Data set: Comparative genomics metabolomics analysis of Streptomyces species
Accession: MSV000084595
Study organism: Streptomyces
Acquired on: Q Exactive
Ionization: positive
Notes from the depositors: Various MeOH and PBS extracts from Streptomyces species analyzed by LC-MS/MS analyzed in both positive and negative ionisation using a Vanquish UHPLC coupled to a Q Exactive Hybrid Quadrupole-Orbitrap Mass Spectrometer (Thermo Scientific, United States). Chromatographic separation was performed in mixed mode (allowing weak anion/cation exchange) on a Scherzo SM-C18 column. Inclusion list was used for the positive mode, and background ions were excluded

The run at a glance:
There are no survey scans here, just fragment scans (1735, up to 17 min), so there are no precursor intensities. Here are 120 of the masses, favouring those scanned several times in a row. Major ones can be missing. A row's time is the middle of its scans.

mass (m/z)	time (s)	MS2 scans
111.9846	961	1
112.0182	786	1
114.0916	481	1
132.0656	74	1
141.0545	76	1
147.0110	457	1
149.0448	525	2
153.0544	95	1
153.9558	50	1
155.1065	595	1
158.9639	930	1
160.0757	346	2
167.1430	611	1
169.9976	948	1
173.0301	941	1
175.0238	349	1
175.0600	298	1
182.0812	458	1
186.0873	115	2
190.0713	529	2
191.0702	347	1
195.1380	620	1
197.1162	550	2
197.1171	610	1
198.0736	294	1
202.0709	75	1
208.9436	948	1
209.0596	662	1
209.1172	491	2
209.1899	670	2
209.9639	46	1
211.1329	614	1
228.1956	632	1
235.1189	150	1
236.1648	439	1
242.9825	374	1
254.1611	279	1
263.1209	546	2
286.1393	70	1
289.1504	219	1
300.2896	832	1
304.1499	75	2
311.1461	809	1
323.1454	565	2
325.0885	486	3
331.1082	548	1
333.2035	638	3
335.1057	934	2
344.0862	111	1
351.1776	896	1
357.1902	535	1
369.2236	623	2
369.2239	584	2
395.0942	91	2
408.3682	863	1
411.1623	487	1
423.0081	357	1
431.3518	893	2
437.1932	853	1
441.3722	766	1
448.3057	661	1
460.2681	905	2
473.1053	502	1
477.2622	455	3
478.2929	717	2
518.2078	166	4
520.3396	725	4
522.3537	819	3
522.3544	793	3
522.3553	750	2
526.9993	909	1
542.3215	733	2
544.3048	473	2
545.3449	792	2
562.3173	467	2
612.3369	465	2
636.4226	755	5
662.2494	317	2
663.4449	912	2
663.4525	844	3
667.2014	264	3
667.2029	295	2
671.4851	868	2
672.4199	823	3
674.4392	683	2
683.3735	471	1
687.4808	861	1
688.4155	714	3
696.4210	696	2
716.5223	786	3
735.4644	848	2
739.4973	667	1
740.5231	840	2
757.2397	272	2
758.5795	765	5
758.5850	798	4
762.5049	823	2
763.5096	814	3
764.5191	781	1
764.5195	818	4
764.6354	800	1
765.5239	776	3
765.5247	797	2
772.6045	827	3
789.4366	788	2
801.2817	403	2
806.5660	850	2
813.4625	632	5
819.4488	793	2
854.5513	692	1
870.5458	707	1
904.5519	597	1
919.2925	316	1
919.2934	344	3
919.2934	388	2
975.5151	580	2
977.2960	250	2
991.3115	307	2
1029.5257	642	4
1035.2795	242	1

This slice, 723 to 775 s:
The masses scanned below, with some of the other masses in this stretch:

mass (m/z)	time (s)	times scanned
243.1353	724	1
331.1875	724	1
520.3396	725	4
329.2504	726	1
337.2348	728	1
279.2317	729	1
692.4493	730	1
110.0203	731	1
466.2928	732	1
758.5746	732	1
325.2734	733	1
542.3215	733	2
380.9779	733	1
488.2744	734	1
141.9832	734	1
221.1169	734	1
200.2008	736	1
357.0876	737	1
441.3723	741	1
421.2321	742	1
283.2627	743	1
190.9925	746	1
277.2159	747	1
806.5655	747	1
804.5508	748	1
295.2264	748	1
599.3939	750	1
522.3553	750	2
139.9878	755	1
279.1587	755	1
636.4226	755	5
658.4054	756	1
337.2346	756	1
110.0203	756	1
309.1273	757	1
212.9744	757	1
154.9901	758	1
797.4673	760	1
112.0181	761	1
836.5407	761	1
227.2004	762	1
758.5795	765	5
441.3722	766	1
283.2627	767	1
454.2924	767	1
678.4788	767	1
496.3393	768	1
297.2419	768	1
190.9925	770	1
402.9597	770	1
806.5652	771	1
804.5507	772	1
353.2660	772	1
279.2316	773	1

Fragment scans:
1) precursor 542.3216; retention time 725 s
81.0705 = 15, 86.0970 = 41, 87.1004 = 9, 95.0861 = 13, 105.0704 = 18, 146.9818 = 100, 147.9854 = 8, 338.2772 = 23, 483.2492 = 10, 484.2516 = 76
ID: Likely formula C26H50NO7P ([M+Na]+, ion C26H50NNaO7P+). Class: Glycerophospholipids.

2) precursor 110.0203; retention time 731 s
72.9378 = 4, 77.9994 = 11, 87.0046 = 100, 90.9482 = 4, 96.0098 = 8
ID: Reads as inorganic or metal-containing ion. This scan alone may not settle the call.

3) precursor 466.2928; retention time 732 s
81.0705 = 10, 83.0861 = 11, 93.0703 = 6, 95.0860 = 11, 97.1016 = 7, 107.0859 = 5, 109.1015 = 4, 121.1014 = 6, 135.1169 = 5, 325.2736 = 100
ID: Level 3: LPE 17:1 | C22H44NO7P | [M+H]+.

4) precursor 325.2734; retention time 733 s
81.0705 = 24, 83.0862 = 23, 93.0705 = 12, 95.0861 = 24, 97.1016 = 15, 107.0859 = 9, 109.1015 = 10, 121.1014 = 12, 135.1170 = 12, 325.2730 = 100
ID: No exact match. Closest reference: MG 16:1 ([M+H-H2O]+ 311.2581), shifted by +14.0157 (+CH2). Ion formula C20H37O3+. Most simply one more CH2 (methylated form or homolog), position undetermined. Treat the relationship as a lead only.

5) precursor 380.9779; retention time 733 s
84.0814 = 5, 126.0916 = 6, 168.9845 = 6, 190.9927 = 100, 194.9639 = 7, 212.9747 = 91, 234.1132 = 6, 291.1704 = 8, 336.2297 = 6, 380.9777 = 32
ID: Possibly a dimer of the ion at 190.9927. By mass alone: 126.0916 C7H12NO+, 84.0814 C5H10N+. No formula scored well. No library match.

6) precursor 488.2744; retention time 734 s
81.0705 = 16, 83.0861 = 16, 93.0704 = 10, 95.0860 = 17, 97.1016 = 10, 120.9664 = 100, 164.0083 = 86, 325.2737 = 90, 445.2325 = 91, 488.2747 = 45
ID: Elutes with scan 3, and the two masses fit one molecule, C22H44NO7P, as [M+H]+ there and [M+Na]+ here. So this ion is probably C22H44NNaO7P+.

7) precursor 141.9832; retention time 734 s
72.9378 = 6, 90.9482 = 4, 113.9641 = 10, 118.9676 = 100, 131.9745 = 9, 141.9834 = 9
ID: Reads as inorganic or metal-containing ion.

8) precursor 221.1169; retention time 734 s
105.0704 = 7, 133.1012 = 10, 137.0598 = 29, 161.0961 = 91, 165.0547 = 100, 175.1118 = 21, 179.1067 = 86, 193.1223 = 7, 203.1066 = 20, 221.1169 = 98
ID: Likely formula C13H16O3 ([M+H]+, ion C13H17O3+).
Ranked candidates for C13H16O3 [M+H]+:
CC(=O)C=CC12OC1(C)C=CC(=O)C2(C)C (29%)
7-tert-butyl-1-oxaspiro[4.5]deca-6,9-diene-2,8-dione, CC(C)(C)C1=CC2(C=CC1=O)CCC(=O)O2 (5%)
other (66%)

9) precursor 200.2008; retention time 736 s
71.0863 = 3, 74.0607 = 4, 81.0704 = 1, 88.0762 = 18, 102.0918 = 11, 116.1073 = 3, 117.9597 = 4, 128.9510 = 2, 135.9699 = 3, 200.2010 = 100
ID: Assigned product ions: 116.1073 C6H14NO+, 102.0918 C5H12NO+, 88.0762 C4H10NO+, 74.0607 C3H8NO+. Likely Dodecanamide, CCCCCCCCCCCC(N)=O or a close isomer (C12H25NO, [M+H]+).

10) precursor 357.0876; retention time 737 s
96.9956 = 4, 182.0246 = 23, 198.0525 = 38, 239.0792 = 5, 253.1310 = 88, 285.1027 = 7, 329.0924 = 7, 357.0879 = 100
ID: Tentatively Penicillin G, CC1(C)SC2C(NC(=O)Cc3ccccc3)C(=O)N2C1C(=O)O or a related isomer (C16H18N2O4S, [M+Na]+). Class: Peptidomimetics.

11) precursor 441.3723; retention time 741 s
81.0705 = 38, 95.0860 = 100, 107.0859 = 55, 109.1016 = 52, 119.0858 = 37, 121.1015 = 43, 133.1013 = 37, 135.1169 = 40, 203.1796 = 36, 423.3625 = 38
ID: Assigned ions: 423.3625 C30H47O+, 135.1169 C10H15+, 121.1015 C9H13+, 109.1016 C8H13+, 107.0859 C8H11+, 95.0860 C7H11+. The ion is C30H49O2+. Class: Prenol lipids.

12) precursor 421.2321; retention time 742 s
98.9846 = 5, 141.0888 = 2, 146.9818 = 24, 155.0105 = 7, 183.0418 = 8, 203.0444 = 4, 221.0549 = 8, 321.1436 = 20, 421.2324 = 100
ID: [M+Na]+ of Tri(butoxyethyl)phosphate (C18H39O7P); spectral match. CCCCOCCOP(=O)(OCCOCCCC)OCCOCCCC. Belongs to Organic acids and derivatives / Organic phosphoric acids and derivatives.

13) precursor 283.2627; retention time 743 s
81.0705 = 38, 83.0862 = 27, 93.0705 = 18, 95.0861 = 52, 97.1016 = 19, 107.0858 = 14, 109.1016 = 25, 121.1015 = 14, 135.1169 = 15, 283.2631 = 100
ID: Fragments: 95.0861 C7H11+, 81.0705 C6H9+. Likely formula C18H34O2 ([M+H]+, ion C18H35O2+).

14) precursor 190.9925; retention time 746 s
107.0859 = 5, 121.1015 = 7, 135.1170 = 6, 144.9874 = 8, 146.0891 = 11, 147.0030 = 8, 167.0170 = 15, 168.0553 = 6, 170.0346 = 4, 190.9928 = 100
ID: Neutral losses: CO2 to 147.0030, CH2O2 to 144.9874. No formula scored well. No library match.

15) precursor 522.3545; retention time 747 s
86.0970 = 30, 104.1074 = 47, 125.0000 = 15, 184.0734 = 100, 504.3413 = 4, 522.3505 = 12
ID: Fragment formulas: 184.0734 C5H15NO4P+, 125.0000 C2H6O4P+, 104.1074 C5H14NO+, 86.0970 C5H12N+. lysophosphatidylcholine; LPC 18:1; C26H52NO7P; [M+H]+.

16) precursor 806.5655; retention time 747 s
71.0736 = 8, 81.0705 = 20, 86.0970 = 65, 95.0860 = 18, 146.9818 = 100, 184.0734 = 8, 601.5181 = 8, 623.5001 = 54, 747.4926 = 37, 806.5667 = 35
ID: Likely formula C44H82NO8P ([M+Na]+, ion C44H82NNaO8P+). Class: Glycerophospholipids.

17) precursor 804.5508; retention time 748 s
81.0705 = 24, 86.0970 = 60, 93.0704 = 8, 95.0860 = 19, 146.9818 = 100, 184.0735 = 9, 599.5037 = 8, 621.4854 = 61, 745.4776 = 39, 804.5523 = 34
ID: Tentatively the lipid PC 36:4 (C44H80NO8P, [M+Na]+).

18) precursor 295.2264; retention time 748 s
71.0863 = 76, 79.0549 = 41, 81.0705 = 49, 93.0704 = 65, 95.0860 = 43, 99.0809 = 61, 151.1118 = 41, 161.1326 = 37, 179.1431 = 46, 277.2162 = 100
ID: Neutral losses: H2O to 277.2162. Likely formula C18H30O3 ([M+H]+, ion C18H31O3+). Class: Fatty Acyls.

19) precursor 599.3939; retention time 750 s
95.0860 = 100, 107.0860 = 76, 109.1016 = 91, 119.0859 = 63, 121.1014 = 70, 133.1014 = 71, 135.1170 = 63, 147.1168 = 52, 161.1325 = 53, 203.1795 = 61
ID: Peaks explained: 135.1170 C10H15+, 133.1014 C10H13+, 121.1014 C9H13+, 109.1016 C8H13+, 107.0860 C8H11+, 95.0860 C7H11+. The ion is C36H55O7+.

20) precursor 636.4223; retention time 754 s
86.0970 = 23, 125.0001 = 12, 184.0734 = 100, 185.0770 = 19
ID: The ion is C32H63NO9P+. Class: Glycerophospholipids.

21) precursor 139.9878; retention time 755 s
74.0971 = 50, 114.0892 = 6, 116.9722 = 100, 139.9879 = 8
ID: Reads as inorganic or metal-containing ion.

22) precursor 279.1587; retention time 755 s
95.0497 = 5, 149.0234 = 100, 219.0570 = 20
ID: Fragments: 149.0234 C8H5O3+, 95.0497 C6H7O+. Likely Dibutyl phthalate, CCCCOC(=O)c1ccccc1C(=O)OCCCC or a close isomer (C16H22O4, [M+H]+). Class: Benzene and substituted derivatives.

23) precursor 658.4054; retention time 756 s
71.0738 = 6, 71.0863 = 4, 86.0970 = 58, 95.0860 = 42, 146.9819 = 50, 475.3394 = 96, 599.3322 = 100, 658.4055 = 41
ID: The ion is C32H62NNaO9P+. Another ion of the same compound would help confirm this.

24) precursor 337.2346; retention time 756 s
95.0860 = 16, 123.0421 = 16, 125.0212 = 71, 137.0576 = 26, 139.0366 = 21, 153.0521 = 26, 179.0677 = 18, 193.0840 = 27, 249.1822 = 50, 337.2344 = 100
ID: Ion formula probably C18H34NaO4+. Another ion of the same compound would help confirm this.

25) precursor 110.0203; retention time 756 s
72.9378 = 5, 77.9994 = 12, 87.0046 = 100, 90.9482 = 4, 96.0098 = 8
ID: Reads as inorganic or metal-containing ion. This scan alone may not settle the call.

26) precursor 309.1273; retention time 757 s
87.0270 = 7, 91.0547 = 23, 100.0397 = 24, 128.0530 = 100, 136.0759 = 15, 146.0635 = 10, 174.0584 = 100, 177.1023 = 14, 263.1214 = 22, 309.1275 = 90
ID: Assigned product ions: 174.0584 C7H12NO2S+, 128.0530 C6H10NS+. Likely benzylpenilloic acid, CC1(C)SC(CNC(=O)Cc2ccccc2)NC1C(=O)O (C15H20N2O3S, [M+H]+). Class: Carboxylic acids and derivatives.
Ranked candidates for C15H20N2O3S [M+H]+:
benzylpenilloic acid, CC1(C)SC(CNC(=O)Cc2ccccc2)NC1C(=O)O (77%)
other (23%)

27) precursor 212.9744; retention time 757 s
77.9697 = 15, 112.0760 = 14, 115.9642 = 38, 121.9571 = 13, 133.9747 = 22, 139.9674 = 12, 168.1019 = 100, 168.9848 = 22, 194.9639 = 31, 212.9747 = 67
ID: Neutral losses: H2O to 194.9639, CO2 to 168.9848. No formula scored well. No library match.

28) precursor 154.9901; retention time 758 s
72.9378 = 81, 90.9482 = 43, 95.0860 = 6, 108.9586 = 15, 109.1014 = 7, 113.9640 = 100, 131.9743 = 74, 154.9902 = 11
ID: Reads as inorganic or metal-containing ion.

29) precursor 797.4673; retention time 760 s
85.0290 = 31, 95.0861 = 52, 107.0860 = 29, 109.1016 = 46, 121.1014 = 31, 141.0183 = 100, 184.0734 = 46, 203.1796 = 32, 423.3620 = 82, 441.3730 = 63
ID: By mass alone: 121.1014 C9H13+, 109.1016 C8H13+, 107.0860 C8H11+, 95.0861 C7H11+, 85.0290 C4H5O2+. No formula scored well. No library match.

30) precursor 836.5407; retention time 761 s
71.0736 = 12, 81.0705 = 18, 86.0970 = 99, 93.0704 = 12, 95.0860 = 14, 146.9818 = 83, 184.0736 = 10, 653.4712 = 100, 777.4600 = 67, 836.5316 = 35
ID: Assigned product ions: 146.9818 C2H5NaO4P+, 95.0860 C7H11+, 86.0970 C5H12N+, 81.0705 C6H9+. Likely the lipid PC 36:4;O2 (C44H80NO10P, [M+Na]+).

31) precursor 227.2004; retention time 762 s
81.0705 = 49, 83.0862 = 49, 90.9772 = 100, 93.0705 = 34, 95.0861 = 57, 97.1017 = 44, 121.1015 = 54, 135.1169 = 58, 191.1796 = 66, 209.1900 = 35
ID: Neutral losses: H2O to 209.1900, 2 H2O to 191.1796. Likely formula C14H26O2 ([M+H]+, ion C14H27O2+).

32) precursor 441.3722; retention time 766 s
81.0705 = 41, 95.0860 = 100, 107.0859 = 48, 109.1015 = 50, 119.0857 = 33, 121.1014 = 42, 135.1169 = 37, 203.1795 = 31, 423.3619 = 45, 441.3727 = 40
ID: The ion is C30H49O2+. Class: Prenol lipids.

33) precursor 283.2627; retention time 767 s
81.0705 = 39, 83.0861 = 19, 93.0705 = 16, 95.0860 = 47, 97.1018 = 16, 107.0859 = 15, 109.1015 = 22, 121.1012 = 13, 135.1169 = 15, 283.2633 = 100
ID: Tentative: FA 18:1 (C18H34O2, [M+H]+).

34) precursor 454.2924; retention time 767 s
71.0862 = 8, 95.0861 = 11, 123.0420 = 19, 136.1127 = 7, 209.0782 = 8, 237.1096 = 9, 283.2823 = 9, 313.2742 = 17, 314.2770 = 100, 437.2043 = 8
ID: Neutral losses: C2H8NO4P to 313.2742. Ion formula probably C21H45NO7P+. This scan alone may not settle the call.

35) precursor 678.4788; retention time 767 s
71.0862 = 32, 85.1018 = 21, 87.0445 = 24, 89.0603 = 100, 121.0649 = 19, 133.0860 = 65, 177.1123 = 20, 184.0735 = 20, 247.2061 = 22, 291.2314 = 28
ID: Assigned ions: 133.0860 C6H13O3+, 89.0603 C4H9O2+, 71.0862 C5H11+. Tentatively CCCCCCCCCc1ccc(OCCOCCOCCOCCOCCOCCOCCOCCOCCOCCO)cc1 or a related isomer (C35H64O11, [M+NH4]+).
Ranked candidates for C35H64O11 [M+NH4]+:
CCCCCCCCCc1ccc(OCCOCCOCCOCCOCCOCCOCCOCCOCCOCCO)cc1 (17%)
CCCCCCC(C)(C)c1ccc(OCCOCCOCCOCCOCCOCCOCCOCCOCCOCCO)cc1 (14%)
CC(C)CC(C)CC(C)c1ccc(OCCOCCOCCOCCOCCOCCOCCOCCOCCOCCO)cc1 (6%)
other (63%)

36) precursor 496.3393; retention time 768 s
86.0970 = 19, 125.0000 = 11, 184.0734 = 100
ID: The ion is C24H51NO7P+. Class: Glycerophospholipids.

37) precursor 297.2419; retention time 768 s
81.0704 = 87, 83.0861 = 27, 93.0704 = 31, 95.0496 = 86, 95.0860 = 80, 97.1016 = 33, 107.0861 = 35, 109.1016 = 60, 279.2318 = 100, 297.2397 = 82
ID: Neutral losses: H2O to 279.2318. By mass alone: 109.1016 C8H13+, 107.0861 C8H11+, 95.0860 C7H11+, 95.0496 C6H7O+, 81.0704 C6H9+. No formula scored well. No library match.

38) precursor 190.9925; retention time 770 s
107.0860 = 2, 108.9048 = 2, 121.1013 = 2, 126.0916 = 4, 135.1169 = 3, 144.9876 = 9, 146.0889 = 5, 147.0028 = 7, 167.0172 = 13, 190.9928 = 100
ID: Neutral losses: CO2 to 147.0028, CH2O2 to 144.9876. No formula scored well. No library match.

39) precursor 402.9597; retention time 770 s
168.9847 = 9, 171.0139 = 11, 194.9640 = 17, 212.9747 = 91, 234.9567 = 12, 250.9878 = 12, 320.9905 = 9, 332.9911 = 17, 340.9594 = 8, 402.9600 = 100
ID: Reads as inorganic or metal-containing ion.

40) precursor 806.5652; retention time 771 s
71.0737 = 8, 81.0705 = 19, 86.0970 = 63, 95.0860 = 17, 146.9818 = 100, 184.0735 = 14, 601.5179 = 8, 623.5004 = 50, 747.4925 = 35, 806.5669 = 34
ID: Likely formula C44H82NO8P ([M+Na]+, ion C44H82NNaO8P+). Class: Glycerophospholipids.

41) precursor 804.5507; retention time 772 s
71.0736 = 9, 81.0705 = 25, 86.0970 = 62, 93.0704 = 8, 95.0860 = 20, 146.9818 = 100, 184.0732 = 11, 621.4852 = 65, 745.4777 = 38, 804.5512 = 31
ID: Assigned product ions: 146.9818 C2H5NaO4P+, 95.0860 C7H11+, 86.0970 C5H12N+, 81.0705 C6H9+. Tentatively the lipid PC 36:4 (C44H80NO8P, [M+Na]+).

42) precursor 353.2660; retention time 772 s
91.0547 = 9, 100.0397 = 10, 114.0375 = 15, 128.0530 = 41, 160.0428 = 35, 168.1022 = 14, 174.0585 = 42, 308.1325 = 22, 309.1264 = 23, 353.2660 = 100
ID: By mass alone: 100.0397 C4H6NO2+, 91.0547 C7H7+. No formula scored well. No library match.

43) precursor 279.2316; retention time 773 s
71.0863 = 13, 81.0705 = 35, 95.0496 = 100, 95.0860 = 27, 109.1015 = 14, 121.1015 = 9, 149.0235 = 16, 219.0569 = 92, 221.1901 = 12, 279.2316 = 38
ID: The ion is C18H31O2+.

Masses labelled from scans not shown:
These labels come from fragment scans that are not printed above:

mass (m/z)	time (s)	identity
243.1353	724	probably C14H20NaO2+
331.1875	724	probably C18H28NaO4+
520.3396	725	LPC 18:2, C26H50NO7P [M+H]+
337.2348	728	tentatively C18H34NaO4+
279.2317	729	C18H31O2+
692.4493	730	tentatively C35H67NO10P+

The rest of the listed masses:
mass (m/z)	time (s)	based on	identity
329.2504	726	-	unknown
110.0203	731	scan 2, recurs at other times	probably an inorganic or metal-containing ion (perhaps background, or a peak's tail)
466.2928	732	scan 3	LPE 17:1, C22H44NO7P [M+H]+
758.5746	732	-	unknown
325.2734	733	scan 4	C20H37O3+
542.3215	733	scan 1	probably C26H50NO7P [M+Na]+
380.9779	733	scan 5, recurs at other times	unknown (perhaps background, or a peak's tail)
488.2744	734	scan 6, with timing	probably [M+Na]+ of the molecule that gives 466.2928 (LPE 17:1)
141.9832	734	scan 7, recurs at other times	probably an inorganic or metal-containing ion (perhaps background, or a peak's tail)
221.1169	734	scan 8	probably C13H16O3 [M+H]+
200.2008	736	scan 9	likely Dodecanamide or an isomer, C12H25NO [M+H]+, usually a lab contaminant
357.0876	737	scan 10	tentatively Penicillin G or an isomer, C16H18N2O4S [M+Na]+
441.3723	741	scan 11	C30H49O2+
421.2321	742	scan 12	putatively Tri(butoxyethyl)phosphate, C18H39O7P [M+Na]+, usually a lab contaminant
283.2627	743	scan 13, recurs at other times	probably C18H34O2 [M+H]+ (perhaps background, or a peak's tail)
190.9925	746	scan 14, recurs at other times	unknown (perhaps background, or a peak's tail)
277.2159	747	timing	probably [M+H-H2O]+ of the molecule that gives 295.2264 (C18H30O3)
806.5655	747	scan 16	probably C44H82NO8P [M+Na]+
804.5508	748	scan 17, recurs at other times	tentatively PC 36:4, C44H80NO8P [M+Na]+ (perhaps background, or a peak's tail)
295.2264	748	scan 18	probably C18H30O3 [M+H]+
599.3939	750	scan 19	C36H55O7+
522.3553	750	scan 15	LPC 18:1, C26H52NO7P [M+H]+
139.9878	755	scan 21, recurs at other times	probably an inorganic or metal-containing ion (perhaps background, or a peak's tail)
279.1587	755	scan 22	likely Dibutyl phthalate or an isomer, C16H22O4 [M+H]+, usually a lab contaminant
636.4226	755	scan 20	C32H63NO9P+
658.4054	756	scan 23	probably C32H62NNaO9P+
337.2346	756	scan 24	tentatively C18H34NaO4+
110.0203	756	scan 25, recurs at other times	probably an inorganic or metal-containing ion (perhaps background, or a peak's tail)
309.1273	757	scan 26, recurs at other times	likely benzylpenilloic acid, C15H20N2O3S [M+H]+ (perhaps background, or a peak's tail)
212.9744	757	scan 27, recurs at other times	unknown (perhaps background, or a peak's tail)
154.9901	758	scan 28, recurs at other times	probably an inorganic or metal-containing ion (perhaps background, or a peak's tail)
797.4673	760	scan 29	unknown
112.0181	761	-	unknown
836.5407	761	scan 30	likely PC 36:4;O2, C44H80NO10P [M+Na]+
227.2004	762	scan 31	probably C14H26O2 [M+H]+
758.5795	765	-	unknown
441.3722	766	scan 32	C30H49O2+
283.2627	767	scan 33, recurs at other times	tentatively FA 18:1 or an isomer, C18H34O2 [M+H]+ (perhaps background, or a peak's tail)
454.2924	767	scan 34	tentatively C21H45NO7P+
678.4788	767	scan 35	tentatively CCCCCCCCCc1ccc(OCCOCCOCCOCCOCCOCCOCCOCCOCCOCCO)cc1 or an isomer, C35H64O11 [M+NH4]+, usually a lab contaminant
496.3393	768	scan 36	C24H51NO7P+
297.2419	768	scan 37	unknown
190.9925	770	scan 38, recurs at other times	unknown (perhaps background, or a peak's tail)
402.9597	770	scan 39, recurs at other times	probably an inorganic or metal-containing ion (perhaps background, or a peak's tail)
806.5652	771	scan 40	probably C44H82NO8P [M+Na]+
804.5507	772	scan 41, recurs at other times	tentatively PC 36:4, C44H80NO8P [M+Na]+ (perhaps background, or a peak's tail)
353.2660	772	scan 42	unknown
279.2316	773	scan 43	C18H31O2+

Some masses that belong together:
- At 732 s, 2 masses probably come from one molecule, LPE 17:1 (C22H44NO7P): 466.2928 [M+H]+ and 488.2744 [M+Na]+.
- At 748 s, 2 masses probably come from one molecule, C18H30O3: 295.2264 [M+H]+ and 277.2159 [M+H-H2O]+.